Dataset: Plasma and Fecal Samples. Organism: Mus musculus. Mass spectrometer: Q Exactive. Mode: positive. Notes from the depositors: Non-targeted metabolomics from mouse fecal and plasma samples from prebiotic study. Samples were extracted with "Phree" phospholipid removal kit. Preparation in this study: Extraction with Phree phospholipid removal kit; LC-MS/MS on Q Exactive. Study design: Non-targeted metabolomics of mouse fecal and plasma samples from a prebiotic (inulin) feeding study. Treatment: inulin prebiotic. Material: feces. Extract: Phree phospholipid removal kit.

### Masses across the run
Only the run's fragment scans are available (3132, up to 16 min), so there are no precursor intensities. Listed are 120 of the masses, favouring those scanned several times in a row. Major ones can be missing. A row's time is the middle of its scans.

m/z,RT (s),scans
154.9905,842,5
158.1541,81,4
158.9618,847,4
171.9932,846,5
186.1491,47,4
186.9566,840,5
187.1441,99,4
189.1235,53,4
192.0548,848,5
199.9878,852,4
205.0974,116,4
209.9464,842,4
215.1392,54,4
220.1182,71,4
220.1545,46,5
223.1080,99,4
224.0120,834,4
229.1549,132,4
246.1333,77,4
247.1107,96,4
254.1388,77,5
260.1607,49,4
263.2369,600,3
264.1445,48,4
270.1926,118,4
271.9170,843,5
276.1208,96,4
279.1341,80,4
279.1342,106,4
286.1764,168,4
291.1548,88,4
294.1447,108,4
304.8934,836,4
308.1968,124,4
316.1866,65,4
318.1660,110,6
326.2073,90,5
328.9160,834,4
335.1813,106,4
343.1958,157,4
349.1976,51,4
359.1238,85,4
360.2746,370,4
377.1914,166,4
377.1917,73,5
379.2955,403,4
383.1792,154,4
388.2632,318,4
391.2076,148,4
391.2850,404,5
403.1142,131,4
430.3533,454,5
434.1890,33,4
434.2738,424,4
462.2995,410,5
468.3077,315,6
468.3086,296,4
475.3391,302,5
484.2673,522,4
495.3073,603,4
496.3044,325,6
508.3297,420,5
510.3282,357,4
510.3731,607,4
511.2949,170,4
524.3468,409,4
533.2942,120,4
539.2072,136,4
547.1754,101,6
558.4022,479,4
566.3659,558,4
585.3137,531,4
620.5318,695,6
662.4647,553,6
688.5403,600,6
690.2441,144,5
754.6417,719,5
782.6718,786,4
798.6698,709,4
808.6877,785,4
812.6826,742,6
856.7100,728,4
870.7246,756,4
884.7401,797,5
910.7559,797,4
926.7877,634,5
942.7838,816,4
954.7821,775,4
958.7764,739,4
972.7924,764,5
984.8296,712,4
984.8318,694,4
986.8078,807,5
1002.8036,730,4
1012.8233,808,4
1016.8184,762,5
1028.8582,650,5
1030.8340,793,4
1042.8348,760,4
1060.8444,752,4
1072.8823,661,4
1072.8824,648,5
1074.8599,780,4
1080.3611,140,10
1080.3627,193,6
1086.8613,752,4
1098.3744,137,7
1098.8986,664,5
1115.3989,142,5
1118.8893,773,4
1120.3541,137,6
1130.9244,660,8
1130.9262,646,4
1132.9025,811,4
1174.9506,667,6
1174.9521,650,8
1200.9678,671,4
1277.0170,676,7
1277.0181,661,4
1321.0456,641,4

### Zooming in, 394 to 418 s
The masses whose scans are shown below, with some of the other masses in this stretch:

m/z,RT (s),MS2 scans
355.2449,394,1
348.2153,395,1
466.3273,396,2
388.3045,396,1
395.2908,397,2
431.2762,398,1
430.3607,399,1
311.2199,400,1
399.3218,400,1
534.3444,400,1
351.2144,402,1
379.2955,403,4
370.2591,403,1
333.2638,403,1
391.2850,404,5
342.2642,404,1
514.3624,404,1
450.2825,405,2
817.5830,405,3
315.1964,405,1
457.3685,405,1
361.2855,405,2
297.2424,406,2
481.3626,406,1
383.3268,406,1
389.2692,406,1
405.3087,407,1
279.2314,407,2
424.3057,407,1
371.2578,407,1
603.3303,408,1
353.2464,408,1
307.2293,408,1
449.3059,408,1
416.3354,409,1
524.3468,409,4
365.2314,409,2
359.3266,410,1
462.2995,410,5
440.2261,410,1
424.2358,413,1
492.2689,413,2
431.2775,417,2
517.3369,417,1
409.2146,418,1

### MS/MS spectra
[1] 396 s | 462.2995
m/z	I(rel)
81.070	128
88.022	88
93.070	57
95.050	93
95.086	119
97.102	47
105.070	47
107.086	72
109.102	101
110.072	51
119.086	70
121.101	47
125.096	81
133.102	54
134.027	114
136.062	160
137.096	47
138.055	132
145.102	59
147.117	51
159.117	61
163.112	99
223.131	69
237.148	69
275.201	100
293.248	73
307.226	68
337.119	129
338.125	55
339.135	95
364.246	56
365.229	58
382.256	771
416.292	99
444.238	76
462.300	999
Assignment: By mass alone: 163.112 C11H15O+, 159.117 C12H15+, 147.117 C11H15+, 145.102 C11H13+, 138.055 C7H8NO2+, 137.096 C9H13O+, 136.062 C5H6N5+, 133.102 C10H13+, 125.096 C8H13O+, 121.101 C9H13+, 119.086 C9H11+, 110.072 C5H8N3+, 109.102 C8H13+, 107.086 C8H11+, 105.070 C8H9+, 97.102 C7H13+, 95.086 C7H11+, 95.050 C6H7O+, 93.070 C7H9+, 81.070 C6H9+. No formula scored well. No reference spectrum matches.

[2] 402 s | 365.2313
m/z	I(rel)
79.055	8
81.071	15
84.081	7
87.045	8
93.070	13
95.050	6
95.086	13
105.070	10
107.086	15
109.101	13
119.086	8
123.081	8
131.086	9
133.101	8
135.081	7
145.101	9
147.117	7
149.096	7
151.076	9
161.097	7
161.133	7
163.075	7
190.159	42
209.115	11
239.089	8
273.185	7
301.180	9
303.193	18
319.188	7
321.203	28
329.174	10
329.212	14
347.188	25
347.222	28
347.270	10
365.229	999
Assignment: Mass differences fit H2O to 347.222. By mass alone: 161.133 C12H17+, 149.096 C10H13O+, 147.117 C11H15+, 145.101 C11H13+, 135.081 C9H11O+, 133.101 C10H13+, 131.086 C10H11+, 123.081 C8H11O+, 119.086 C9H11+, 109.101 C8H13+, 107.086 C8H11+, 105.070 C8H9+, 95.086 C7H11+, 95.050 C6H7O+, 93.070 C7H9+, 87.045 C4H7O2+, 84.081 C5H10N+, 81.071 C6H9+, 79.055 C6H7+. No formula scored well. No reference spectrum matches.

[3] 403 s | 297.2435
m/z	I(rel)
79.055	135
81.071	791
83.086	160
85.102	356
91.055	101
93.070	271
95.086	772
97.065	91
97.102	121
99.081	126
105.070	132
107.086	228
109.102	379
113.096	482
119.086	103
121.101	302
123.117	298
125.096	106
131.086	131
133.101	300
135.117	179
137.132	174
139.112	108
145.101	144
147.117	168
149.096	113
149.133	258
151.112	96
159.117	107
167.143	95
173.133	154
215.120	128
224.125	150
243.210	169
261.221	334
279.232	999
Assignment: Composition C18H33O3+; not identified further.
Assigned peaks: m/z 79.055 C6H7+; m/z 81.071 C6H9+; m/z 83.086 C6H11+; m/z 85.102 C6H13+; m/z 91.055 C7H7+; m/z 93.070 C7H9+; m/z 95.086 C7H11+; m/z 97.065 C6H9O+; m/z 97.102 C7H13+; m/z 99.081 C6H11O+; m/z 105.070 C8H9+; m/z 107.086 C8H11+; m/z 109.102 C8H13+; m/z 113.096 C7H13O+; m/z 119.086 C9H11+; m/z 121.101 C9H13+; m/z 123.117 C9H15+; m/z 125.096 C8H13O+; m/z 131.086 C10H11+; m/z 133.101 C10H13+; m/z 135.117 C10H15+; m/z 137.132 C10H17+; m/z 139.112 C9H15O+; m/z 145.101 C11H13+; m/z 147.117 C11H15+; m/z 149.096 C10H13O+; m/z 149.133 C11H17+; m/z 151.112 C10H15O+; m/z 159.117 C12H15+; m/z 167.143 C11H19O+; m/z 243.210 C18H27+ loss of 3 H2O; m/z 261.221 C18H29O+ loss of 2 H2O; m/z 279.232 C18H31O2+ loss of H2O

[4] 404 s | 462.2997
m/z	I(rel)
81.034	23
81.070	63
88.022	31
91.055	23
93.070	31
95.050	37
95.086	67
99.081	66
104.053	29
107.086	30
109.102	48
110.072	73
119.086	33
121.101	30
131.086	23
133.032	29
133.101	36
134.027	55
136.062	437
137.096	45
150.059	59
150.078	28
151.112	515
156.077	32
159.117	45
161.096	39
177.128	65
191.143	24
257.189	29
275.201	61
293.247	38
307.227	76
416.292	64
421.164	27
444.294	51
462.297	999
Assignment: By mass alone: 159.117 C12H15+, 156.077 C6H10N3O2+, 151.112 C10H15O+, 150.078 C6H8N5+, 137.096 C9H13O+, 136.062 C5H6N5+, 133.101 C10H13+, 121.101 C9H13+, 119.086 C9H11+, 110.072 C5H8N3+, 109.102 C8H13+, 107.086 C8H11+, 99.081 C6H11O+, 95.086 C7H11+, 95.050 C6H7O+, 93.070 C7H9+, 81.070 C6H9+. No formula scored well. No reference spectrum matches.

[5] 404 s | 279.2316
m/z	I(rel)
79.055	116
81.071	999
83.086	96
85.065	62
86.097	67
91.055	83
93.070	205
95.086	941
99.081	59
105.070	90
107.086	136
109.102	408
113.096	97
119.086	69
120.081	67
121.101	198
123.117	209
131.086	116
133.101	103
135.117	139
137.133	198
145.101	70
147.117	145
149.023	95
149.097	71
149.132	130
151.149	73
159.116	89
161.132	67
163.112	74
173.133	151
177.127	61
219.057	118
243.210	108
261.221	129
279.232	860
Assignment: Composition C18H31O2+; not identified further.
Assigned peaks: m/z 79.055 C6H7+; m/z 81.071 C6H9+; m/z 83.086 C6H11+; m/z 85.065 C5H9O+; m/z 91.055 C7H7+; m/z 93.070 C7H9+; m/z 95.086 C7H11+; m/z 99.081 C6H11O+; m/z 105.070 C8H9+; m/z 107.086 C8H11+; m/z 109.102 C8H13+; m/z 113.096 C7H13O+; m/z 119.086 C9H11+; m/z 121.101 C9H13+; m/z 123.117 C9H15+; m/z 131.086 C10H11+; m/z 133.101 C10H13+; m/z 135.117 C10H15+; m/z 137.133 C10H17+; m/z 145.101 C11H13+; m/z 147.117 C11H15+; m/z 149.097 C10H13O+; m/z 149.132 C11H17+; m/z 151.149 C11H19+; m/z 161.132 C12H17+; m/z 163.112 C11H15O+; m/z 177.127 C12H17O+; m/z 243.210 C18H27+ loss of 2 H2O; m/z 261.221 C18H29O+ loss of H2O; m/z 279.232 precursor

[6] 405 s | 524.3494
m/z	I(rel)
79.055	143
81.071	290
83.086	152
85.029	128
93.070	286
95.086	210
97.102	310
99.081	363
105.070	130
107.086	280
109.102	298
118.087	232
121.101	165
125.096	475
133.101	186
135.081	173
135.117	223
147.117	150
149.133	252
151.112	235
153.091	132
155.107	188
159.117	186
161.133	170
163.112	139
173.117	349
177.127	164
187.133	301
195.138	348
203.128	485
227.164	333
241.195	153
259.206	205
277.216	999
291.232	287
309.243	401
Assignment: By mass alone: 173.117 C9H17O3+, 163.112 C11H15O+, 161.133 C12H17+, 159.117 C12H15+, 155.107 C9H15O2+, 151.112 C10H15O+, 149.133 C11H17+, 147.117 C11H15+, 135.117 C10H15+, 135.081 C9H11O+, 133.101 C10H13+, 125.096 C8H13O+, 121.101 C9H13+, 118.087 C5H12NO2+, 109.102 C8H13+, 107.086 C8H11+, 105.070 C8H9+, 99.081 C6H11O+, 97.102 C7H13+, 95.086 C7H11+, 93.070 C7H9+, 85.029 C4H5O2+, 83.086 C6H11+, 81.071 C6H9+, 79.055 C6H7+. Formula candidates: C29H51NO5P+ 0.28. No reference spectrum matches.

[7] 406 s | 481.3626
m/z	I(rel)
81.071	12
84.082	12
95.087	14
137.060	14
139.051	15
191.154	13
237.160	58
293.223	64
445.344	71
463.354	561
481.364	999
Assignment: Ion formula probably C27H49N2O5+.
Assigned peaks: m/z 237.160 C13H21N2O2+; m/z 293.223 C17H29N2O2+; m/z 445.344 C27H45N2O3+ loss of 2 H2O; m/z 463.354 C27H47N2O4+ loss of H2O; m/z 481.364 precursor

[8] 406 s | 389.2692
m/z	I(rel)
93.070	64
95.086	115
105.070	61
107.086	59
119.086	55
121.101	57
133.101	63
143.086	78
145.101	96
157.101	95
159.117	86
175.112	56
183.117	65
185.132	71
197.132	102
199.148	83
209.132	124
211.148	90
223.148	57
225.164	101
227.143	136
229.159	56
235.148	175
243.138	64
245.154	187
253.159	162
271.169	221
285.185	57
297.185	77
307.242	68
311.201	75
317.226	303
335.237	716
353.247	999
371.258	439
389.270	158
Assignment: Composition C24H37O4+; not identified further.
Assigned peaks: m/z 93.070 C7H9+; m/z 95.086 C7H11+; m/z 105.070 C8H9+; m/z 107.086 C8H11+; m/z 119.086 C9H11+; m/z 121.101 C9H13+; m/z 133.101 C10H13+; m/z 143.086 C11H11+; m/z 145.101 C11H13+; m/z 157.101 C12H13+; m/z 159.117 C12H15+; m/z 175.112 C12H15O+; m/z 183.117 C14H15+; m/z 185.132 C14H17+; m/z 197.132 C15H17+; m/z 199.148 C15H19+; m/z 209.132 C16H17+; m/z 211.148 C16H19+; m/z 225.164 C17H21+; m/z 227.143 C16H19O+; m/z 229.159 C16H21O+; m/z 243.138 C16H19O2+; m/z 245.154 C16H21O2+; m/z 271.169 C18H23O2+; m/z 285.185 C19H25O2+; m/z 307.242 C23H31+; m/z 311.201 C21H27O2+; m/z 317.226 C24H29+; m/z 335.237 C24H31O+ loss of 3 H2O; m/z 353.247 C24H33O2+ loss of 2 H2O; m/z 371.258 C24H35O3+ loss of H2O; m/z 389.270 precursor

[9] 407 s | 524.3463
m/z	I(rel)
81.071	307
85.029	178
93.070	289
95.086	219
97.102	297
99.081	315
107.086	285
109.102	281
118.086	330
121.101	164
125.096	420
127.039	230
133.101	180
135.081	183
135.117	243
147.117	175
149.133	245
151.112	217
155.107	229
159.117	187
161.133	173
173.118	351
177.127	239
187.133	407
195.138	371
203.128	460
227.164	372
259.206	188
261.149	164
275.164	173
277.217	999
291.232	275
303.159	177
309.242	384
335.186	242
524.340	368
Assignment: By mass alone: 173.118 C9H17O3+, 161.133 C12H17+, 159.117 C12H15+, 155.107 C9H15O2+, 151.112 C10H15O+, 149.133 C11H17+, 147.117 C11H15+, 135.117 C10H15+, 135.081 C9H11O+, 133.101 C10H13+, 127.039 C6H7O3+, 125.096 C8H13O+, 121.101 C9H13+, 118.086 C5H12NO2+, 109.102 C8H13+, 107.086 C8H11+, 99.081 C6H11O+, 97.102 C7H13+, 95.086 C7H11+, 93.070 C7H9+, 85.029 C4H5O2+, 81.071 C6H9+. No formula scored well. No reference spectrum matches.

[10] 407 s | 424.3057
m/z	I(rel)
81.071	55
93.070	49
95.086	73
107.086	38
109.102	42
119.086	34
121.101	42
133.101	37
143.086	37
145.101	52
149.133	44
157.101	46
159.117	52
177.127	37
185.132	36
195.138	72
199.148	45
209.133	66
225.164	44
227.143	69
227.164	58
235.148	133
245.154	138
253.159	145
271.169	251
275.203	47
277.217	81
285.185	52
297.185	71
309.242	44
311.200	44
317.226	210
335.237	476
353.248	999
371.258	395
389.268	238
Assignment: Tentatively 7-Ketodeoxycholic acid, CC(CCC(=O)O)C1CCC2C3C(=O)CC4CC(O)CCC4(C)C3CC(O)C12C (C24H38O5, [M+NH4]+). Class: Steroids and steroid derivatives.
Assigned peaks: m/z 81.071 C6H9+; m/z 93.070 C7H9+; m/z 95.086 C7H11+; m/z 109.102 C8H13+; m/z 121.101 C9H13+; m/z 145.101 C11H13+; m/z 149.133 C11H17+; m/z 157.101 C12H13+; m/z 159.117 C12H15+; m/z 195.138 C12H19O2+; m/z 199.148 C15H19+; m/z 209.133 C16H17+; m/z 225.164 C17H21+; m/z 227.143 C16H19O+; m/z 227.164 C13H23O3+; m/z 277.217 C18H29O2+; m/z 309.242 C19H33O3+; m/z 311.200 C21H27O2+; m/z 335.237 C24H31O+; m/z 353.248 C24H33O2+; m/z 371.258 C24H35O3+ loss of 2 H2O + NH3; m/z 389.268 C24H37O4+ loss of H2O + NH3
Chance of each structure for C24H38O5 [M+NH4]+: 7-Ketodeoxycholic acid, CC(CCC(=O)O)C1CCC2C3C(=O)CC4CC(O)CCC4(C)C3CC(O)C12C, p=65%; other, p=35%

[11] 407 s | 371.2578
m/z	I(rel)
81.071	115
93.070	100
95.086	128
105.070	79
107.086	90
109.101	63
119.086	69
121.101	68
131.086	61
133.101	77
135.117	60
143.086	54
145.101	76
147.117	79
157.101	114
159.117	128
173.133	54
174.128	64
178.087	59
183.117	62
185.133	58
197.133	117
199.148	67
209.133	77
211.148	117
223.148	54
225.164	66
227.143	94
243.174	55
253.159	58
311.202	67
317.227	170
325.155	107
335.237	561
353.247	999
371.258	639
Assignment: Appears at about the same time as scan 10, and the two masses fit one molecule, C24H38O5, as [M+NH4]+ there and [M+H-2H2O]+ here. So this ion is probably C24H35O3+.
Assigned peaks: m/z 81.071 C6H9+; m/z 93.070 C7H9+; m/z 95.086 C7H11+; m/z 105.070 C8H9+; m/z 107.086 C8H11+; m/z 109.101 C8H13+; m/z 119.086 C9H11+; m/z 121.101 C9H13+; m/z 131.086 C10H11+; m/z 133.101 C10H13+; m/z 135.117 C10H15+; m/z 143.086 C11H11+; m/z 145.101 C11H13+; m/z 147.117 C11H15+; m/z 157.101 C12H13+; m/z 159.117 C12H15+; m/z 173.133 C13H17+; m/z 183.117 C14H15+; m/z 185.133 C14H17+; m/z 197.133 C15H17+; m/z 199.148 C15H19+; m/z 209.133 C16H17+; m/z 211.148 C16H19+; m/z 223.148 C17H19+; m/z 225.164 C17H21+; m/z 227.143 C16H19O+; m/z 243.174 C17H23O+; m/z 253.159 C18H21O+; m/z 311.202 C21H27O2+ loss of C3H8O; m/z 317.227 C24H29+ loss of 3 H2O; m/z 335.237 C24H31O+ loss of 2 H2O; m/z 353.247 C24H33O2+ loss of H2O; m/z 371.258 precursor

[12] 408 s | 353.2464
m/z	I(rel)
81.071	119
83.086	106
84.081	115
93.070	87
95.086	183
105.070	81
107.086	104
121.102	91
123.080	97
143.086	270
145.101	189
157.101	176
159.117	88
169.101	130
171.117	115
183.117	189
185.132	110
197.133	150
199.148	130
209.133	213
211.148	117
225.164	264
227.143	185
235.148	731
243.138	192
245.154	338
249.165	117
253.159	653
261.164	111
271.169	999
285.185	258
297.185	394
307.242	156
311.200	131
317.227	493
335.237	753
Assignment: Precursor ion composition C24H33O2+; no structure assigned.
Assigned peaks: m/z 81.071 C6H9+; m/z 83.086 C6H11+; m/z 93.070 C7H9+; m/z 95.086 C7H11+; m/z 105.070 C8H9+; m/z 107.086 C8H11+; m/z 121.102 C9H13+; m/z 123.080 C8H11O+; m/z 143.086 C11H11+; m/z 145.101 C11H13+; m/z 157.101 C12H13+; m/z 159.117 C12H15+; m/z 169.101 C13H13+; m/z 171.117 C13H15+; m/z 183.117 C14H15+; m/z 185.132 C14H17+; m/z 197.133 C15H17+; m/z 199.148 C15H19+; m/z 209.133 C16H17+; m/z 211.148 C16H19+; m/z 225.164 C17H21+; m/z 227.143 C16H19O+; m/z 235.148 C18H19+; m/z 243.138 C16H19O2+; m/z 245.154 C16H21O2+; m/z 249.165 C19H21+; m/z 253.159 C18H21O+; m/z 271.169 C18H23O2+ loss of C6H10; m/z 285.185 C19H25O2+ loss of C5H8; m/z 297.185 C20H25O2+ loss of C4H8; m/z 307.242 C23H31+ loss of CH2O2; m/z 311.200 C21H27O2+ loss of C3H6; m/z 317.227 C24H29+ loss of 2 H2O; m/z 335.237 C24H31O+ loss of H2O

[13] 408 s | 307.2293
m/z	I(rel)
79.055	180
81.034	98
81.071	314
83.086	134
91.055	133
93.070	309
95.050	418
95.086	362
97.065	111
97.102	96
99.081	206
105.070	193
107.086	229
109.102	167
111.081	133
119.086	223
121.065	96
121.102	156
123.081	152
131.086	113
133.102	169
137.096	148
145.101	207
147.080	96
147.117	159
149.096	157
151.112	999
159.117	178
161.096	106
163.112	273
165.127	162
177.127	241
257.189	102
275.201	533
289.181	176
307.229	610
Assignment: By mass alone: 107.086 C8H11+, 105.070 C8H9+, 99.081 C6H11O+, 97.102 C7H13+, 97.065 C6H9O+, 95.086 C7H11+, 95.050 C6H7O+, 93.070 C7H9+, 91.055 C7H7+, 83.086 C6H11+, 81.071 C6H9+, 81.034 C5H5O+, 79.055 C6H7+. No formula scored well. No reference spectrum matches.

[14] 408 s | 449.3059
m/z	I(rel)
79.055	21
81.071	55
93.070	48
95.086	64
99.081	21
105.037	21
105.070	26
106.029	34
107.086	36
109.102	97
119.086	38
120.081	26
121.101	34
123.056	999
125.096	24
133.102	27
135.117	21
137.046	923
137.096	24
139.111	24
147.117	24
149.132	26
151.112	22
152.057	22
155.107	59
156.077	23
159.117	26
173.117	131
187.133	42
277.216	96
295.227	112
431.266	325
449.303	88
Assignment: By mass alone: 173.117 C9H17O3+, 155.107 C9H15O2+, 137.046 C5H5N4O+, 123.056 C6H7N2O+, 109.102 C8H13+, 95.086 C7H11+, 81.071 C6H9+. No formula scored well. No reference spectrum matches.

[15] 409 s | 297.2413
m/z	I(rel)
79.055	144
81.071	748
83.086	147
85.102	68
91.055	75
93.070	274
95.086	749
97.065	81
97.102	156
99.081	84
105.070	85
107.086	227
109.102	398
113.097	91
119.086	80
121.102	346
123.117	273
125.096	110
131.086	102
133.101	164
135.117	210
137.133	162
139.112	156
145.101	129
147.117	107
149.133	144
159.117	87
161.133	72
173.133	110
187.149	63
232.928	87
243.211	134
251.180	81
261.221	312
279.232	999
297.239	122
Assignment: Composition C18H33O3+; not identified further.
Assigned peaks: m/z 79.055 C6H7+; m/z 81.071 C6H9+; m/z 83.086 C6H11+; m/z 85.102 C6H13+; m/z 91.055 C7H7+; m/z 93.070 C7H9+; m/z 95.086 C7H11+; m/z 97.065 C6H9O+; m/z 97.102 C7H13+; m/z 99.081 C6H11O+; m/z 105.070 C8H9+; m/z 107.086 C8H11+; m/z 109.102 C8H13+; m/z 113.097 C7H13O+; m/z 119.086 C9H11+; m/z 121.102 C9H13+; m/z 123.117 C9H15+; m/z 125.096 C8H13O+; m/z 131.086 C10H11+; m/z 133.101 C10H13+; m/z 135.117 C10H15+; m/z 137.133 C10H17+; m/z 139.112 C9H15O+; m/z 145.101 C11H13+; m/z 147.117 C11H15+; m/z 149.133 C11H17+; m/z 159.117 C12H15+; m/z 161.133 C12H17+; m/z 243.211 C18H27+ loss of 3 H2O; m/z 261.221 C18H29O+ loss of 2 H2O; m/z 279.232 C18H31O2+ loss of H2O

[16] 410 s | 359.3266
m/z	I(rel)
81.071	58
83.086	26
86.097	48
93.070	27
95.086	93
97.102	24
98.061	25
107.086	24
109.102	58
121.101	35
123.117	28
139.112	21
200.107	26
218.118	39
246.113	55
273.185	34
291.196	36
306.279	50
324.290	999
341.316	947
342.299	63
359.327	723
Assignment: C20H43N2O3+; most likely C20H42N2O3 as [M+H]+. No structure assigned.
Assigned peaks: m/z 81.071 C6H9+; m/z 86.097 C5H12N+; m/z 95.086 C7H11+; m/z 109.102 C8H13+; m/z 306.279 C20H36NO+ loss of 2 H2O + NH3; m/z 324.290 C20H38NO2+ loss of H2O + NH3; m/z 341.316 C20H41N2O2+ loss of H2O; m/z 342.299 C20H40NO3+ loss of NH3; m/z 359.327 precursor
Chance of each structure for C20H42N2O3 [M+H]+: NCCCCNC(=O)CCCCCCCCC(O)CCCCCCO (in silico), p=8%; NCCCCNC(=O)CCCCCCCC(O)CCCCCCCO (in silico), p=7%; other, p=85%

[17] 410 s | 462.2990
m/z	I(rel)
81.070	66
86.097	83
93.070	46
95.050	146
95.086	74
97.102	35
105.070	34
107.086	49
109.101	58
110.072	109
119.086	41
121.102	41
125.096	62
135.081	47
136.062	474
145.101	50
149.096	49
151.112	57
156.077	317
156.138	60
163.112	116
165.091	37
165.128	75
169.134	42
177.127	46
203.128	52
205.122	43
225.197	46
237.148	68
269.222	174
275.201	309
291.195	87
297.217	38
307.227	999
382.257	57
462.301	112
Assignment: By mass alone: 165.128 C11H17O+, 163.112 C11H15O+, 156.138 C9H18NO+, 156.077 C6H10N3O2+, 151.112 C10H15O+, 145.101 C11H13+, 136.062 C5H6N5+, 125.096 C8H13O+, 110.072 C5H8N3+, 109.101 C8H13+, 95.086 C7H11+, 95.050 C6H7O+, 86.097 C5H12N+, 81.070 C6H9+. No formula scored well. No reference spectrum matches.

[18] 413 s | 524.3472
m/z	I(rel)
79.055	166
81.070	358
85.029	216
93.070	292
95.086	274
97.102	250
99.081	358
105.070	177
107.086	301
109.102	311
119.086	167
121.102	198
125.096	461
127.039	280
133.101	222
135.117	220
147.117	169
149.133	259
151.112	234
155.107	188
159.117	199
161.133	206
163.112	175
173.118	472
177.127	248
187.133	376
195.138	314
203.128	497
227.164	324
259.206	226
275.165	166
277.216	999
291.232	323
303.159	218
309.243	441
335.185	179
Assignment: By mass alone: 173.118 C9H17O3+, 161.133 C12H17+, 159.117 C12H15+, 155.107 C9H15O2+, 151.112 C10H15O+, 149.133 C11H17+, 147.117 C11H15+, 135.117 C10H15+, 133.101 C10H13+, 127.039 C6H7O3+, 125.096 C8H13O+, 121.102 C9H13+, 119.086 C9H11+, 109.102 C8H13+, 107.086 C8H11+, 105.070 C8H9+, 99.081 C6H11O+, 97.102 C7H13+, 95.086 C7H11+, 93.070 C7H9+, 85.029 C4H5O2+, 81.070 C6H9+, 79.055 C6H7+. No formula scored well. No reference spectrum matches.

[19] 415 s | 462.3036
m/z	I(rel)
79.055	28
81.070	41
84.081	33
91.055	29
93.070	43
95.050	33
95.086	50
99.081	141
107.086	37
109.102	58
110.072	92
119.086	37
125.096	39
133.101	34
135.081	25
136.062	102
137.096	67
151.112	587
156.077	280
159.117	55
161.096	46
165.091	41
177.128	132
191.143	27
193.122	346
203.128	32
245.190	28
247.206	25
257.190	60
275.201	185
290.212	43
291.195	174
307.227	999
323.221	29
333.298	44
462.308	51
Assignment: Ion formula probably C27H44NO3S+. Another ion of the same compound would help confirm this.
Assigned peaks: m/z 81.070 C6H9+; m/z 93.070 C7H9+; m/z 95.086 C7H11+; m/z 99.081 C6H11O+; m/z 109.102 C8H13+; m/z 137.096 C9H13O+; m/z 151.112 C10H15O+; m/z 159.117 C12H15+; m/z 161.096 C11H13O+; m/z 165.091 C10H13O2+; m/z 177.128 C12H17O+; m/z 193.122 C12H17O2+; m/z 257.190 C18H25O+; m/z 275.201 C18H27O2+; m/z 290.212 C18H28NO2+; m/z 291.195 C18H27O3+; m/z 307.227 C19H31O3+; m/z 462.308 precursor

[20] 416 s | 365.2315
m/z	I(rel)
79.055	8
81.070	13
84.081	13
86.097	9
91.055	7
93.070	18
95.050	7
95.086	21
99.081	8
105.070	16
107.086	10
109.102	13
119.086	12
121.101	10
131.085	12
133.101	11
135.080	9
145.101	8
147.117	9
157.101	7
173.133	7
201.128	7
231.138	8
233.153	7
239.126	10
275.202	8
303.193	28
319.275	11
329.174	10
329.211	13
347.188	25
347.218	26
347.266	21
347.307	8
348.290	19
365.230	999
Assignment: Mass differences fit 2 H2O to 329.211. By mass alone: 173.133 C13H17+, 157.101 C12H13+, 147.117 C11H15+, 145.101 C11H13+, 135.080 C9H11O+, 133.101 C10H13+, 131.085 C10H11+, 121.101 C9H13+, 119.086 C9H11+, 109.102 C8H13+, 107.086 C8H11+, 105.070 C8H9+, 99.081 C6H11O+, 95.086 C7H11+, 95.050 C6H7O+, 93.070 C7H9+, 91.055 C7H7+, 86.097 C5H12N+, 84.081 C5H10N+, 81.070 C6H9+, 79.055 C6H7+. No formula scored well. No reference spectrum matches.

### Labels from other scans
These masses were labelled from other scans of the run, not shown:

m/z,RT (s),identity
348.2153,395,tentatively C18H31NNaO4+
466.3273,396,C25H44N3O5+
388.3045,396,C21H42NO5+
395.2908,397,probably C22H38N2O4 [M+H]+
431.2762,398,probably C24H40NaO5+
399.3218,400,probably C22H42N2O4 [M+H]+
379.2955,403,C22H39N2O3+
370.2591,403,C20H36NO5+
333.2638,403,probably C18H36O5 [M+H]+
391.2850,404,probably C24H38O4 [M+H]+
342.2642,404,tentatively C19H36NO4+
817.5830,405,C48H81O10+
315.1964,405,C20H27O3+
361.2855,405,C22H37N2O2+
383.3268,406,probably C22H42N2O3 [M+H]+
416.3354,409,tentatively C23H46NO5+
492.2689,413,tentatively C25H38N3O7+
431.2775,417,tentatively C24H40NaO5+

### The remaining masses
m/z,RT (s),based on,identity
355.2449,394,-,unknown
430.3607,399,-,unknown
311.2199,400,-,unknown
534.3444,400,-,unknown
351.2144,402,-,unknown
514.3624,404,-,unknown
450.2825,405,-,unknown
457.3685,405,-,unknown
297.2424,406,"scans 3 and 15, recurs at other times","C18H33O3+ (perhaps background, or a peak's tail)"
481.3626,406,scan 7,tentatively C27H49N2O5+
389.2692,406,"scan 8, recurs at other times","C24H37O4+ (perhaps background, or a peak's tail)"
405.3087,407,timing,probably [M+Na]+ of the molecule that gives 383.3268 (C22H42N2O3)
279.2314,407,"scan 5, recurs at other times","C18H31O2+ (perhaps background, or a peak's tail)"
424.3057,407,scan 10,"tentatively 7-Ketodeoxycholic acid, C24H38O5 [M+NH4]+"
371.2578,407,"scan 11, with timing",probably [M+H-2H2O]+ of the molecule that gives 424.3057 (tentatively 7-Ketodeoxycholic acid)
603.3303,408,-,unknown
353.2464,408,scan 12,C24H33O2+
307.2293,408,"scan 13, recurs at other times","unknown (perhaps background, or a peak's tail)"
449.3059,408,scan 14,unknown
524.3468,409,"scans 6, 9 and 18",unknown
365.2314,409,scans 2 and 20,unknown
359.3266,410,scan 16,probably C20H42N2O3 [M+H]+
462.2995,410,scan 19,tentatively C27H44NO3S+
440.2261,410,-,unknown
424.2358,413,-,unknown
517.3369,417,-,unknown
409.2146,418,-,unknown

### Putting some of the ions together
- At 406 s, 2 masses probably come from one molecule, C22H42N2O3: 383.3268 [M+H]+ and 405.3087 [M+Na]+.
- At 407 s, 2 masses probably come from one molecule, tentatively 7-Ketodeoxycholic acid (C24H38O5): 424.3057 [M+NH4]+ and 371.2578 [M+H-2H2O]+.